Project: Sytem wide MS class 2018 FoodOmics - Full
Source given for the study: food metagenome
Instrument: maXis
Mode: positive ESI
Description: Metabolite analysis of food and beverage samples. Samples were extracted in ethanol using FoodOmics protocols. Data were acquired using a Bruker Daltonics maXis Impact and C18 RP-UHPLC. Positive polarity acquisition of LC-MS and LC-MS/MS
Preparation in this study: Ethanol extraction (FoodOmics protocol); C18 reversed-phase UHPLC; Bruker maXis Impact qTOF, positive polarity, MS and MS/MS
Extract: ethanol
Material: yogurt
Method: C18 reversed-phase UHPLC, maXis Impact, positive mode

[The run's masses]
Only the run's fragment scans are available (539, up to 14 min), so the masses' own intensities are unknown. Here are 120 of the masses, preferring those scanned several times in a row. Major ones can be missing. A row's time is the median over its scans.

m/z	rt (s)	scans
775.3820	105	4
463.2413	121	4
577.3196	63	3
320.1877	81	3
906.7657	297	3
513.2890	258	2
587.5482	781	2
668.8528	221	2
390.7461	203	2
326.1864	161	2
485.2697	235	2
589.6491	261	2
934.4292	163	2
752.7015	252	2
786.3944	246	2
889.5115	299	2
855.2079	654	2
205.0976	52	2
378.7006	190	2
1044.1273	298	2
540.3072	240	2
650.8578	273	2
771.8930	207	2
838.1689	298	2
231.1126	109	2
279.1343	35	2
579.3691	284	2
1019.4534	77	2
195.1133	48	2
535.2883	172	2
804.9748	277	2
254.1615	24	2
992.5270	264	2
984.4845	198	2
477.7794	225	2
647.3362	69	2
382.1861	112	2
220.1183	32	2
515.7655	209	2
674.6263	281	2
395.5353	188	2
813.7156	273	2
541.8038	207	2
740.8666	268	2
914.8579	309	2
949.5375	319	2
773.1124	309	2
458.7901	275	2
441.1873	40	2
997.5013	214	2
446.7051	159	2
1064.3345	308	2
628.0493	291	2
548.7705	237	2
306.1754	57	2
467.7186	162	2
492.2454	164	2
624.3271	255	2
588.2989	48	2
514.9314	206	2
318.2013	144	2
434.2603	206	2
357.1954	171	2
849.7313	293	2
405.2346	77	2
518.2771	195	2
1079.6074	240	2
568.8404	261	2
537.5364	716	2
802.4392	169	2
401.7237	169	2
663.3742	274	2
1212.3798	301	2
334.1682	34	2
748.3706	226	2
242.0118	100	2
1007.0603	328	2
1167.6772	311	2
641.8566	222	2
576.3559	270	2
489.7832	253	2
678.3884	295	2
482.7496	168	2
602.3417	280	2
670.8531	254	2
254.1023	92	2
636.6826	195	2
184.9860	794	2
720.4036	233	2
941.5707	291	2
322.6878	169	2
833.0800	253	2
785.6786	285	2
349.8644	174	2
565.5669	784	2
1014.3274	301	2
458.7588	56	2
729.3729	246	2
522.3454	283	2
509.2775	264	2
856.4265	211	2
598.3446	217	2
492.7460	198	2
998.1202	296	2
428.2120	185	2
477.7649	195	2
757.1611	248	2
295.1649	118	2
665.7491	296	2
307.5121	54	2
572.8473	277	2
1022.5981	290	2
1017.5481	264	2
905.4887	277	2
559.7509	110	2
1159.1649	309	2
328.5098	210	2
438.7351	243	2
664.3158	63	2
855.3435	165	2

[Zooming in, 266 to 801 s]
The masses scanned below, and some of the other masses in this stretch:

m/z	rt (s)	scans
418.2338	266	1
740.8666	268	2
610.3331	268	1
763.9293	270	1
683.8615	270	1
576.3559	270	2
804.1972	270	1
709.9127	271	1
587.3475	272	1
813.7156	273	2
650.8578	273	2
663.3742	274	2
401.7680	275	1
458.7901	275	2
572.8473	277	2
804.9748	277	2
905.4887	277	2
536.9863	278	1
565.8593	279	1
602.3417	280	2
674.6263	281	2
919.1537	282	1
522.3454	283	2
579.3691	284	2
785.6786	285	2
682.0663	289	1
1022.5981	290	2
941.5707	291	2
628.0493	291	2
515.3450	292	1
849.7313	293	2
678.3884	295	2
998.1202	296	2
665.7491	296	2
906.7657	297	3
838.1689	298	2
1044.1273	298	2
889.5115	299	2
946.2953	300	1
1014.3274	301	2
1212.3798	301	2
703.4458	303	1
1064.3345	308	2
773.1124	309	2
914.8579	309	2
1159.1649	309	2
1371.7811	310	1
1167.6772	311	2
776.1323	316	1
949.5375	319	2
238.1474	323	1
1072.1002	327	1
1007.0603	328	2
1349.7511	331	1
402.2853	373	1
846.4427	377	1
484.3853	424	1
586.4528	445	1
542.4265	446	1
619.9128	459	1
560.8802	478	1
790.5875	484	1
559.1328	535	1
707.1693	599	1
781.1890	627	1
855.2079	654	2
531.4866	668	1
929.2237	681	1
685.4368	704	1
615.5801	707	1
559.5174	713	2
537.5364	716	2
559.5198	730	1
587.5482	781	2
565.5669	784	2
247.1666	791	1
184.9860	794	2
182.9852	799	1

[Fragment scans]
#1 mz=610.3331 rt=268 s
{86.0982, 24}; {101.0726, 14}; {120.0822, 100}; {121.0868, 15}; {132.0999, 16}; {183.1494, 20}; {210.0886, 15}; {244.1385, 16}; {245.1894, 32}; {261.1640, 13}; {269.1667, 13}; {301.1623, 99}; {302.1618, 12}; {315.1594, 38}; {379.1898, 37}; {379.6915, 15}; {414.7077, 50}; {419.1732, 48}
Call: Tentative composition C28H53NO11P+. This scan alone may not settle the call. Confidence 0.63.
Annotated peaks: m/z 120.0822 C8H10N+; m/z 210.0886 C7H17NO4P+; m/z 245.1894 C17H25O+; m/z 302.1618 C14H24NO6+; m/z 379.1898 C17H32O7P+; m/z 419.1732 C18H30NO8P+•

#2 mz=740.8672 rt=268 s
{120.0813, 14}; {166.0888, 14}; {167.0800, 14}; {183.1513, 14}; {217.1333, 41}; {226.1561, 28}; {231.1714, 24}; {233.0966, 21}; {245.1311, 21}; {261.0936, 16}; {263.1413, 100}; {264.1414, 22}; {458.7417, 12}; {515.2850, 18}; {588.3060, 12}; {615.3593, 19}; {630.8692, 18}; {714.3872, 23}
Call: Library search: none. Formula: undetermined. Fragments with one fitting formula: 120.0813 C8H10N+.

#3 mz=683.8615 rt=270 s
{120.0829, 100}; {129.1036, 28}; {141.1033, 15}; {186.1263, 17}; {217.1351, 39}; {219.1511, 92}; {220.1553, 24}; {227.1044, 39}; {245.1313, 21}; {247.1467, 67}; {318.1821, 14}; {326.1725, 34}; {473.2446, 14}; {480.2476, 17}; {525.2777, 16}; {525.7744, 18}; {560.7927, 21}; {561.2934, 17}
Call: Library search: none. Formula: undetermined. Fragments with one fitting formula: 141.1033 C7H13N2O+.

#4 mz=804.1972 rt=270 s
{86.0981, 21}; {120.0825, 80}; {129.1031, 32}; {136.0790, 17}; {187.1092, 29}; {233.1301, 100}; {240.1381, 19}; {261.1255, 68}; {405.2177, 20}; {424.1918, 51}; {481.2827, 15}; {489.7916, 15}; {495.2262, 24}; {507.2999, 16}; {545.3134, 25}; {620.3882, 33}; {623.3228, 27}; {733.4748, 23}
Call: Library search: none. Formula: undetermined.

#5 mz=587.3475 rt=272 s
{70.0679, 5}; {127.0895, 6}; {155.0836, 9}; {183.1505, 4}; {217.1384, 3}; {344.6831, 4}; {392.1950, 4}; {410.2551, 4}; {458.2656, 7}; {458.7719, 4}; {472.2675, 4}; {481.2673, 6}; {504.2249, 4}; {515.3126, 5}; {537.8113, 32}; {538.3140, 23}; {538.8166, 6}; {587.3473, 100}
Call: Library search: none. Formula: undetermined.

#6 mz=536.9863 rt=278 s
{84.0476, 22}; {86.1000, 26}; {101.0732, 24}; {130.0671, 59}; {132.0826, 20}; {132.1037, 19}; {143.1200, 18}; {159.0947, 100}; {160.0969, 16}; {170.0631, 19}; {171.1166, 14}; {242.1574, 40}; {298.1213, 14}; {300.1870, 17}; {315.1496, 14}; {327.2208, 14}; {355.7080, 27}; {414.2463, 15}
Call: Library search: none. Formula: undetermined.

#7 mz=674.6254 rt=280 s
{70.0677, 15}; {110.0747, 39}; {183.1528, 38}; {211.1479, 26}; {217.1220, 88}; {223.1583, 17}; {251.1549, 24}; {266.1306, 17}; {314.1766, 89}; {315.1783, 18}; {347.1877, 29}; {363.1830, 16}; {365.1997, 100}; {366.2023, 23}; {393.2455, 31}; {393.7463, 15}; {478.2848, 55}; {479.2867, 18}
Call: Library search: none. Tentative formulas, best first: C40H84NO6+, score 0.10.

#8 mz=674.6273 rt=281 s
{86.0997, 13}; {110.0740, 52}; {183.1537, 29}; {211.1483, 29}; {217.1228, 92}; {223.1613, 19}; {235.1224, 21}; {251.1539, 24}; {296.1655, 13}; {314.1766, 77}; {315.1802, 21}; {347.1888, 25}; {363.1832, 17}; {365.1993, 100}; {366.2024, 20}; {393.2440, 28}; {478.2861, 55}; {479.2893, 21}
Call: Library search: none. Tentative formulas, best first: C40H84NO6+, score 0.13.

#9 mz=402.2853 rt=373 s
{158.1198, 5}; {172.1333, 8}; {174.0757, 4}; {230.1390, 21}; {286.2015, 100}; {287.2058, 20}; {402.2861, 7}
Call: [M+H]+ of C21H39NO6; best candidate, uncertain: butyl 3-[bis(3-butoxy-3-oxopropyl)amino]propanoate, CCCCOC(=O)CCN(CCC(=O)OCCCC)CCC(=O)OCCCC. Confidence 0.54.
Annotated peaks: m/z 172.1333 C9H18NO2+; m/z 174.0757 C7H12NO4+; m/z 230.1390 C11H20NO4+; m/z 286.2015 C15H28NO4+; m/z 402.2861 precursor
Possible structures for C21H39NO6 [M+H]+ (probability): butyl 3-[bis(3-butoxy-3-oxopropyl)amino]propanoate, CCCCOC(=O)CCN(CCC(=O)OCCCC)CCC(=O)OCCCC, p=0.54; CC(C)COC(=O)CCN(CCC(=O)OCC(C)C)CCC(=O)OCC(C)C, p=0.09; none of these, p=0.37

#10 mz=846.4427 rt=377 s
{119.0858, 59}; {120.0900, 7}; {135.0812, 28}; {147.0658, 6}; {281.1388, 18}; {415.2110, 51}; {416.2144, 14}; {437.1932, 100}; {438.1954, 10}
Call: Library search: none. Formula: undetermined. Fragments with one fitting formula: 135.0812 C9H11O+, 119.0858 C9H11+.

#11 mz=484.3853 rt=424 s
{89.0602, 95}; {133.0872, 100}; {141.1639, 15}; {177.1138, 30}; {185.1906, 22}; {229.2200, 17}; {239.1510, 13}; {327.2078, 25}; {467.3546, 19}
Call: Tentatively CCCCCCCCCCOCCOCCOCCOCCOCCOCCOCCO or a related isomer (C24H50O8, [M+NH4]+). Confidence 0.63. Likely class: Organooxygen compounds.
Annotated peaks: m/z 89.0602 C4H9O2+; m/z 133.0872 C6H13O3+; m/z 141.1639 C10H21+; m/z 177.1138 C8H17O4+; m/z 185.1906 C12H25O+; m/z 239.1510 C10H23O6+

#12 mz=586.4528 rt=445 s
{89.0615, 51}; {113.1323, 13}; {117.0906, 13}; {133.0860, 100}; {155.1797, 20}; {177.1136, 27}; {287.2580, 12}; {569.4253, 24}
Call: Tentatively CCCCCCCCCCCOCCOCCOCCOCCOCCOCCOCCOCCOCCO or a related isomer (C29H60O10, [M+NH4]+). Confidence 0.67. Likely class: Organooxygen compounds.
Annotated peaks: m/z 113.1323 C8H17+; m/z 117.0906 C6H13O2+; m/z 133.0860 C6H13O3+; m/z 155.1797 C11H23+; m/z 177.1136 C8H17O4+; m/z 287.2580 C17H35O3+; m/z 569.4253 C29H61O10+ (NH3 lost)

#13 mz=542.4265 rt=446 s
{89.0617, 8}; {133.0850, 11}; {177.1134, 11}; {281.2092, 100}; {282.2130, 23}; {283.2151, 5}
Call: Tentative composition C27H60NO9+. The call may need more than this one scan.

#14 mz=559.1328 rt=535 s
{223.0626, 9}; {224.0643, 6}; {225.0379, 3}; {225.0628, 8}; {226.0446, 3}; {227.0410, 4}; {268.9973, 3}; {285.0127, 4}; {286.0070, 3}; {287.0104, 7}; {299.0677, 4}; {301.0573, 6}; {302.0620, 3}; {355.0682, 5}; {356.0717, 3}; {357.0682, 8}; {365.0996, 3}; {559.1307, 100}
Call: Likely siloxane background ion. This scan alone may not settle the call. Confidence 0.93.

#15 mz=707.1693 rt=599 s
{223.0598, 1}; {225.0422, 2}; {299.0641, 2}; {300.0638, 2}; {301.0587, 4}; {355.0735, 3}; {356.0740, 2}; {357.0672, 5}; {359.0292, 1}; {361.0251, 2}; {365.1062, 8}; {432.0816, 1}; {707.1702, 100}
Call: Likely siloxane background ion. This scan alone may not settle the call. Confidence 0.93.

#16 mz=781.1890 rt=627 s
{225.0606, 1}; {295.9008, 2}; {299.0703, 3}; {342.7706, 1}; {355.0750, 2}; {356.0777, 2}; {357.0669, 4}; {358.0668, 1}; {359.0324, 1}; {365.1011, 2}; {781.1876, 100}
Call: Likely siloxane background ion. This scan alone may not settle the call. Confidence 0.93.

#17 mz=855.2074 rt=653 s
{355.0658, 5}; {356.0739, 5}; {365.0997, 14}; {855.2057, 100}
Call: Likely siloxane background ion. This scan alone may not settle the call. Confidence 0.93.

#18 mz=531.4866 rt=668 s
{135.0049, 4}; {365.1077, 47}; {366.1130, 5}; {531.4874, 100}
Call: The ion is C32H64N2NaO2+. Another ion of the same compound would help confirm this.

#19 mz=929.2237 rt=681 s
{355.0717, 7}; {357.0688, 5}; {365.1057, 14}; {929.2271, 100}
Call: Likely siloxane background ion. This scan alone may not settle the call. Confidence 0.93.

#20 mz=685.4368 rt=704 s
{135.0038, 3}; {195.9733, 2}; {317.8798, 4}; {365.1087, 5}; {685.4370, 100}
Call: The ion is C42H63NaO4P+. Another ion of the same compound would help confirm this.

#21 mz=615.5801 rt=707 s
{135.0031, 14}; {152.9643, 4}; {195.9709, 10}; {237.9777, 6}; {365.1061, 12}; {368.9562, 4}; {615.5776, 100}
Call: Likely inorganic or metal-containing ion. This scan alone may not settle the call. Confidence 0.78.

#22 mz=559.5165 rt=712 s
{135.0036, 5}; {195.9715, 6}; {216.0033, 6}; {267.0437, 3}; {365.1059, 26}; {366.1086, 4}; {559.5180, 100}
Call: The ion is C34H68N2NaO2+. Another ion of the same compound would help confirm this.

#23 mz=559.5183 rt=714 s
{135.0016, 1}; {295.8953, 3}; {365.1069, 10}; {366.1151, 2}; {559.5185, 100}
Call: The ion is C34H68N2NaO2+. Another ion of the same compound would help confirm this.

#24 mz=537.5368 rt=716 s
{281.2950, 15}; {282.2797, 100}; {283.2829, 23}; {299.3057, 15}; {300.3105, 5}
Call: Tentatively N-[2-(hexadecanoylamino)ethyl]hexadecanamide, CCCCCCCCCCCCCCCC(=O)NCCNC(=O)CCCCCCCCCCCCCCC or a related isomer (C34H68N2O2, [M+H]+). Confidence 0.68. Likely class: Fatty Acyls.
Annotated peaks: m/z 281.2950 C18H37N2+; m/z 282.2797 C18H36NO+; m/z 299.3057 C18H39N2O+

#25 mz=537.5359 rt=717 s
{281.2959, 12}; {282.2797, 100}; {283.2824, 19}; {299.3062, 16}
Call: Tentatively N-[2-(hexadecanoylamino)ethyl]hexadecanamide, CCCCCCCCCCCCCCCC(=O)NCCNC(=O)CCCCCCCCCCCCCCC or a related isomer (C34H68N2O2, [M+H]+). Confidence 0.68. Likely class: Fatty Acyls.
Annotated peaks: m/z 281.2959 C18H37N2+; m/z 282.2797 C18H36NO+; m/z 299.3062 C18H39N2O+

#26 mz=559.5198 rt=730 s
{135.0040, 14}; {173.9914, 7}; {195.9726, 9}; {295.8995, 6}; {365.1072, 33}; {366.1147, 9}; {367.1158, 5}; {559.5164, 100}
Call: Tentative composition C34H68N2NaO2+. Another ion of the same compound would help confirm this.

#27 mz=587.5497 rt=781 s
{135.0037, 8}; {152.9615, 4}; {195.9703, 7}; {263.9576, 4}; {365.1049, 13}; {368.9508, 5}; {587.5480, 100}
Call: Likely inorganic or metal-containing ion. This scan alone may not settle the call. Confidence 0.78.

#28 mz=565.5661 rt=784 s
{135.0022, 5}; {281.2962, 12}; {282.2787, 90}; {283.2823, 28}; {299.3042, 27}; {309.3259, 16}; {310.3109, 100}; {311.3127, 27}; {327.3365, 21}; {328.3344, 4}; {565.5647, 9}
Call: [M+H]+ of C36H72N2O2; probably N-[2-(hexadecanoylamino)ethyl]octadecanamide, CCCCCCCCCCCCCCCCCC(=O)NCCNC(=O)CCCCCCCCCCCCCCC or a near isomer. Confidence 0.73. Likely class: Fatty Acyls.
Annotated peaks: m/z 281.2962 C18H37N2+; m/z 282.2787 C18H36NO+; m/z 309.3259 C20H41N2+; m/z 310.3109 C20H40NO+; m/z 327.3365 C20H43N2O+; m/z 565.5647 precursor

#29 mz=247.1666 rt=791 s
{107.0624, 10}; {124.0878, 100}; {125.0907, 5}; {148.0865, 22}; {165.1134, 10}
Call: Tentative composition C12H19N6+. Confidence 0.74.
Annotated peaks: m/z 124.0878 C6H10N3+; m/z 148.0865 C8H10N3+ (C4H9N3 lost); m/z 165.1134 C8H13N4+ (C4H6N2 lost)

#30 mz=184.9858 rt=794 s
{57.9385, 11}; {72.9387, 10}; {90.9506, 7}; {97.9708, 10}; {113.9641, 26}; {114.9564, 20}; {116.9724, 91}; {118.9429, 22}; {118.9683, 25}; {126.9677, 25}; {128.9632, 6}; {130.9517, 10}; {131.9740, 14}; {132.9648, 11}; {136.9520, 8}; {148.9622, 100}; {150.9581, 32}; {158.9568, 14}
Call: Likely inorganic or metal-containing ion. Confidence 0.80.

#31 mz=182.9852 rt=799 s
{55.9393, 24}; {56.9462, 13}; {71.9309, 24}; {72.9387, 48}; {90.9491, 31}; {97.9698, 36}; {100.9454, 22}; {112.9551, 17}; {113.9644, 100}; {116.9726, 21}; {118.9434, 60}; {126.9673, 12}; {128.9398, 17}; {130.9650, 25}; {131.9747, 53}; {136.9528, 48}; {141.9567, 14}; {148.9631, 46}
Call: Likely inorganic or metal-containing ion. Confidence 0.80.

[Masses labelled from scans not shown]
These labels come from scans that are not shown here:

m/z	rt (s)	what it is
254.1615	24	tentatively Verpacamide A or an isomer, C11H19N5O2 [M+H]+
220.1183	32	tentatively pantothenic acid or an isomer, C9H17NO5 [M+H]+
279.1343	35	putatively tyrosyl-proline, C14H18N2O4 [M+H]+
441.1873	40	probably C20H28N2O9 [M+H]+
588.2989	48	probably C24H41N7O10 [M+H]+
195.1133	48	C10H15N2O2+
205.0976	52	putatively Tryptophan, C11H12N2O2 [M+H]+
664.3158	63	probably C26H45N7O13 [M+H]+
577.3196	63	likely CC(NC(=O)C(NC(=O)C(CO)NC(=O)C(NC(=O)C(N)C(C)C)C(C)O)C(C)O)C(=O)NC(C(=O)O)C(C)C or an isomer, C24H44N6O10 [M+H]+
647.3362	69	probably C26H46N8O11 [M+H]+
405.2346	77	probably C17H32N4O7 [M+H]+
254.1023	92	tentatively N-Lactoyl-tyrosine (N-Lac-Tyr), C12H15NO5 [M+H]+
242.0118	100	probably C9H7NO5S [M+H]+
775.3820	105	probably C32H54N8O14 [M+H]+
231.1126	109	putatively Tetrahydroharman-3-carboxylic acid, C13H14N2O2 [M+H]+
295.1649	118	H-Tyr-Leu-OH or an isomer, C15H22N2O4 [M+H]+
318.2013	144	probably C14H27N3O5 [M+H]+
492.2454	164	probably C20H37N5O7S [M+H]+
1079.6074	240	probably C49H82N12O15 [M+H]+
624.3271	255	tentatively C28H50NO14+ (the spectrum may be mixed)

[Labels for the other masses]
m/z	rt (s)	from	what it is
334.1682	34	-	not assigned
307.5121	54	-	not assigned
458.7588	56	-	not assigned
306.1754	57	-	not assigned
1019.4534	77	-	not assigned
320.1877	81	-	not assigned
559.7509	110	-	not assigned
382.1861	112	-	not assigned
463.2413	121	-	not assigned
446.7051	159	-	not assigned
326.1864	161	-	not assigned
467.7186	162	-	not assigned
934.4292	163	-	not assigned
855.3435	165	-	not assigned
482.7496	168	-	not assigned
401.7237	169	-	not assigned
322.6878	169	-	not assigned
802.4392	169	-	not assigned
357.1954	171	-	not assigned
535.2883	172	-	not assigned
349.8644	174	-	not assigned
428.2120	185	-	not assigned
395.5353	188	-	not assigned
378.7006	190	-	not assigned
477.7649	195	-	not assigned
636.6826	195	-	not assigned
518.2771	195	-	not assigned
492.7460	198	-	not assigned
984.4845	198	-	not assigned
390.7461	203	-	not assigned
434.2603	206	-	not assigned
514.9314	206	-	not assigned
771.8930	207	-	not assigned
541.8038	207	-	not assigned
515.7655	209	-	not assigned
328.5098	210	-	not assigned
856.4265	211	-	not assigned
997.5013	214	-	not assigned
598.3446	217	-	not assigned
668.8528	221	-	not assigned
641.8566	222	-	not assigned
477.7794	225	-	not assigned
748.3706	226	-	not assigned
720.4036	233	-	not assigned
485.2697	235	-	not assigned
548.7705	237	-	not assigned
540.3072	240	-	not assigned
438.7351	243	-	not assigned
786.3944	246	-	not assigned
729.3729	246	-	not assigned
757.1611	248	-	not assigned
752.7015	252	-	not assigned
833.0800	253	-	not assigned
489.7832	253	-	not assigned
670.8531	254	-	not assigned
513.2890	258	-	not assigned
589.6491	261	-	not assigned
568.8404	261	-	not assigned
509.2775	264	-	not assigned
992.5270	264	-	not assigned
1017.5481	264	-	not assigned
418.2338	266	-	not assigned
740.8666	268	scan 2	not assigned
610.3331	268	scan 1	tentatively C28H53NO11P+
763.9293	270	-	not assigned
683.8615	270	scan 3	not assigned
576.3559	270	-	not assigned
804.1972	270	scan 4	not assigned
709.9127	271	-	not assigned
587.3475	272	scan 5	not assigned
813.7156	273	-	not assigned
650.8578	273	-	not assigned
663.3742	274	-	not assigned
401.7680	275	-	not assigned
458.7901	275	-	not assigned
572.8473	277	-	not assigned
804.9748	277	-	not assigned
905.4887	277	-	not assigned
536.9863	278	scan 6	not assigned
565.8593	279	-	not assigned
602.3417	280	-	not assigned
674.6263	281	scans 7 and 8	not assigned
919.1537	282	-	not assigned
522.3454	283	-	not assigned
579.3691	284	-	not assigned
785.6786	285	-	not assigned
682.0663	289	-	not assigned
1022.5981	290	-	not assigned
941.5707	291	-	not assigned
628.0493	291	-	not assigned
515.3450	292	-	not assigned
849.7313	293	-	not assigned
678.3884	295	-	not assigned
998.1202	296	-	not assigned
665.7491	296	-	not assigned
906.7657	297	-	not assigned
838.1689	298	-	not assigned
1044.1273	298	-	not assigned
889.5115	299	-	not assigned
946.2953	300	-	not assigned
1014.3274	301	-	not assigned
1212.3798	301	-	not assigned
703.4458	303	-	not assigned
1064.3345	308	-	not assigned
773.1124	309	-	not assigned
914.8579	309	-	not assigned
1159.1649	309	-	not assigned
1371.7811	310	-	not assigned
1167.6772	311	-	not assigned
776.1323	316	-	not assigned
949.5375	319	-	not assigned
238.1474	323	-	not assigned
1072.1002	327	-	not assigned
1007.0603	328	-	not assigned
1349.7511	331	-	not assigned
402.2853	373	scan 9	tentatively butyl 3-[bis(3-butoxy-3-oxopropyl)amino]propanoate, C21H39NO6 [M+H]+, usually a lab contaminant
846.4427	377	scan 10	not assigned
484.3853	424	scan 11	tentatively CCCCCCCCCCOCCOCCOCCOCCOCCOCCOCCO or an isomer, C24H50O8 [M+NH4]+, usually a lab contaminant
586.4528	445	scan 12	tentatively CCCCCCCCCCCOCCOCCOCCOCCOCCOCCOCCOCCOCCO or an isomer, C29H60O10 [M+NH4]+, usually a lab contaminant
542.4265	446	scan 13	tentatively C27H60NO9+
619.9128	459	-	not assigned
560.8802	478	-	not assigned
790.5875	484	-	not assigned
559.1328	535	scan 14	probably a siloxane background ion
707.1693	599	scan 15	probably a siloxane background ion
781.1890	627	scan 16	probably a siloxane background ion
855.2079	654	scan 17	probably a siloxane background ion
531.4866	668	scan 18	probably C32H64N2NaO2+
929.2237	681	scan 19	probably a siloxane background ion
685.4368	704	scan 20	probably C42H63NaO4P+
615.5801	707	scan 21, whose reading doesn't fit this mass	not assigned
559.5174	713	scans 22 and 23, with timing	probably [M+Na]+ of the molecule that gives 537.5364 (tentatively N-[2-(hexadecanoylamino)ethyl]hexadecanamide or an isomer), usually a lab contaminant
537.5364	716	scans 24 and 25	tentatively N-[2-(hexadecanoylamino)ethyl]hexadecanamide or an isomer, C34H68N2O2 [M+H]+, usually a lab contaminant
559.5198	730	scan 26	tentatively C34H68N2NaO2+
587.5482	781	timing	probably [M+Na]+ of the molecule that gives 565.5669 (likely N-[2-(hexadecanoylamino)ethyl]octadecanamide or an isomer), usually a lab contaminant
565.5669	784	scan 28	likely N-[2-(hexadecanoylamino)ethyl]octadecanamide or an isomer, C36H72N2O2 [M+H]+, usually a lab contaminant
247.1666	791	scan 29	tentatively C12H19N6+
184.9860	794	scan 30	probably an inorganic or metal-containing ion
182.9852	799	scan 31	probably an inorganic or metal-containing ion

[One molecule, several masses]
- At 716 s, 2 masses probably come from one molecule, tentatively N-[2-(hexadecanoylamino)ethyl]hexadecanamide or an isomer (C34H68N2O2), usually a lab contaminant: 537.5364 [M+H]+ and 559.5174 [M+Na]+.
- At 784 s, 2 masses probably come from one molecule, likely N-[2-(hexadecanoylamino)ethyl]octadecanamide or an isomer (C36H72N2O2), usually a lab contaminant: 565.5669 [M+H]+ and 587.5482 [M+Na]+.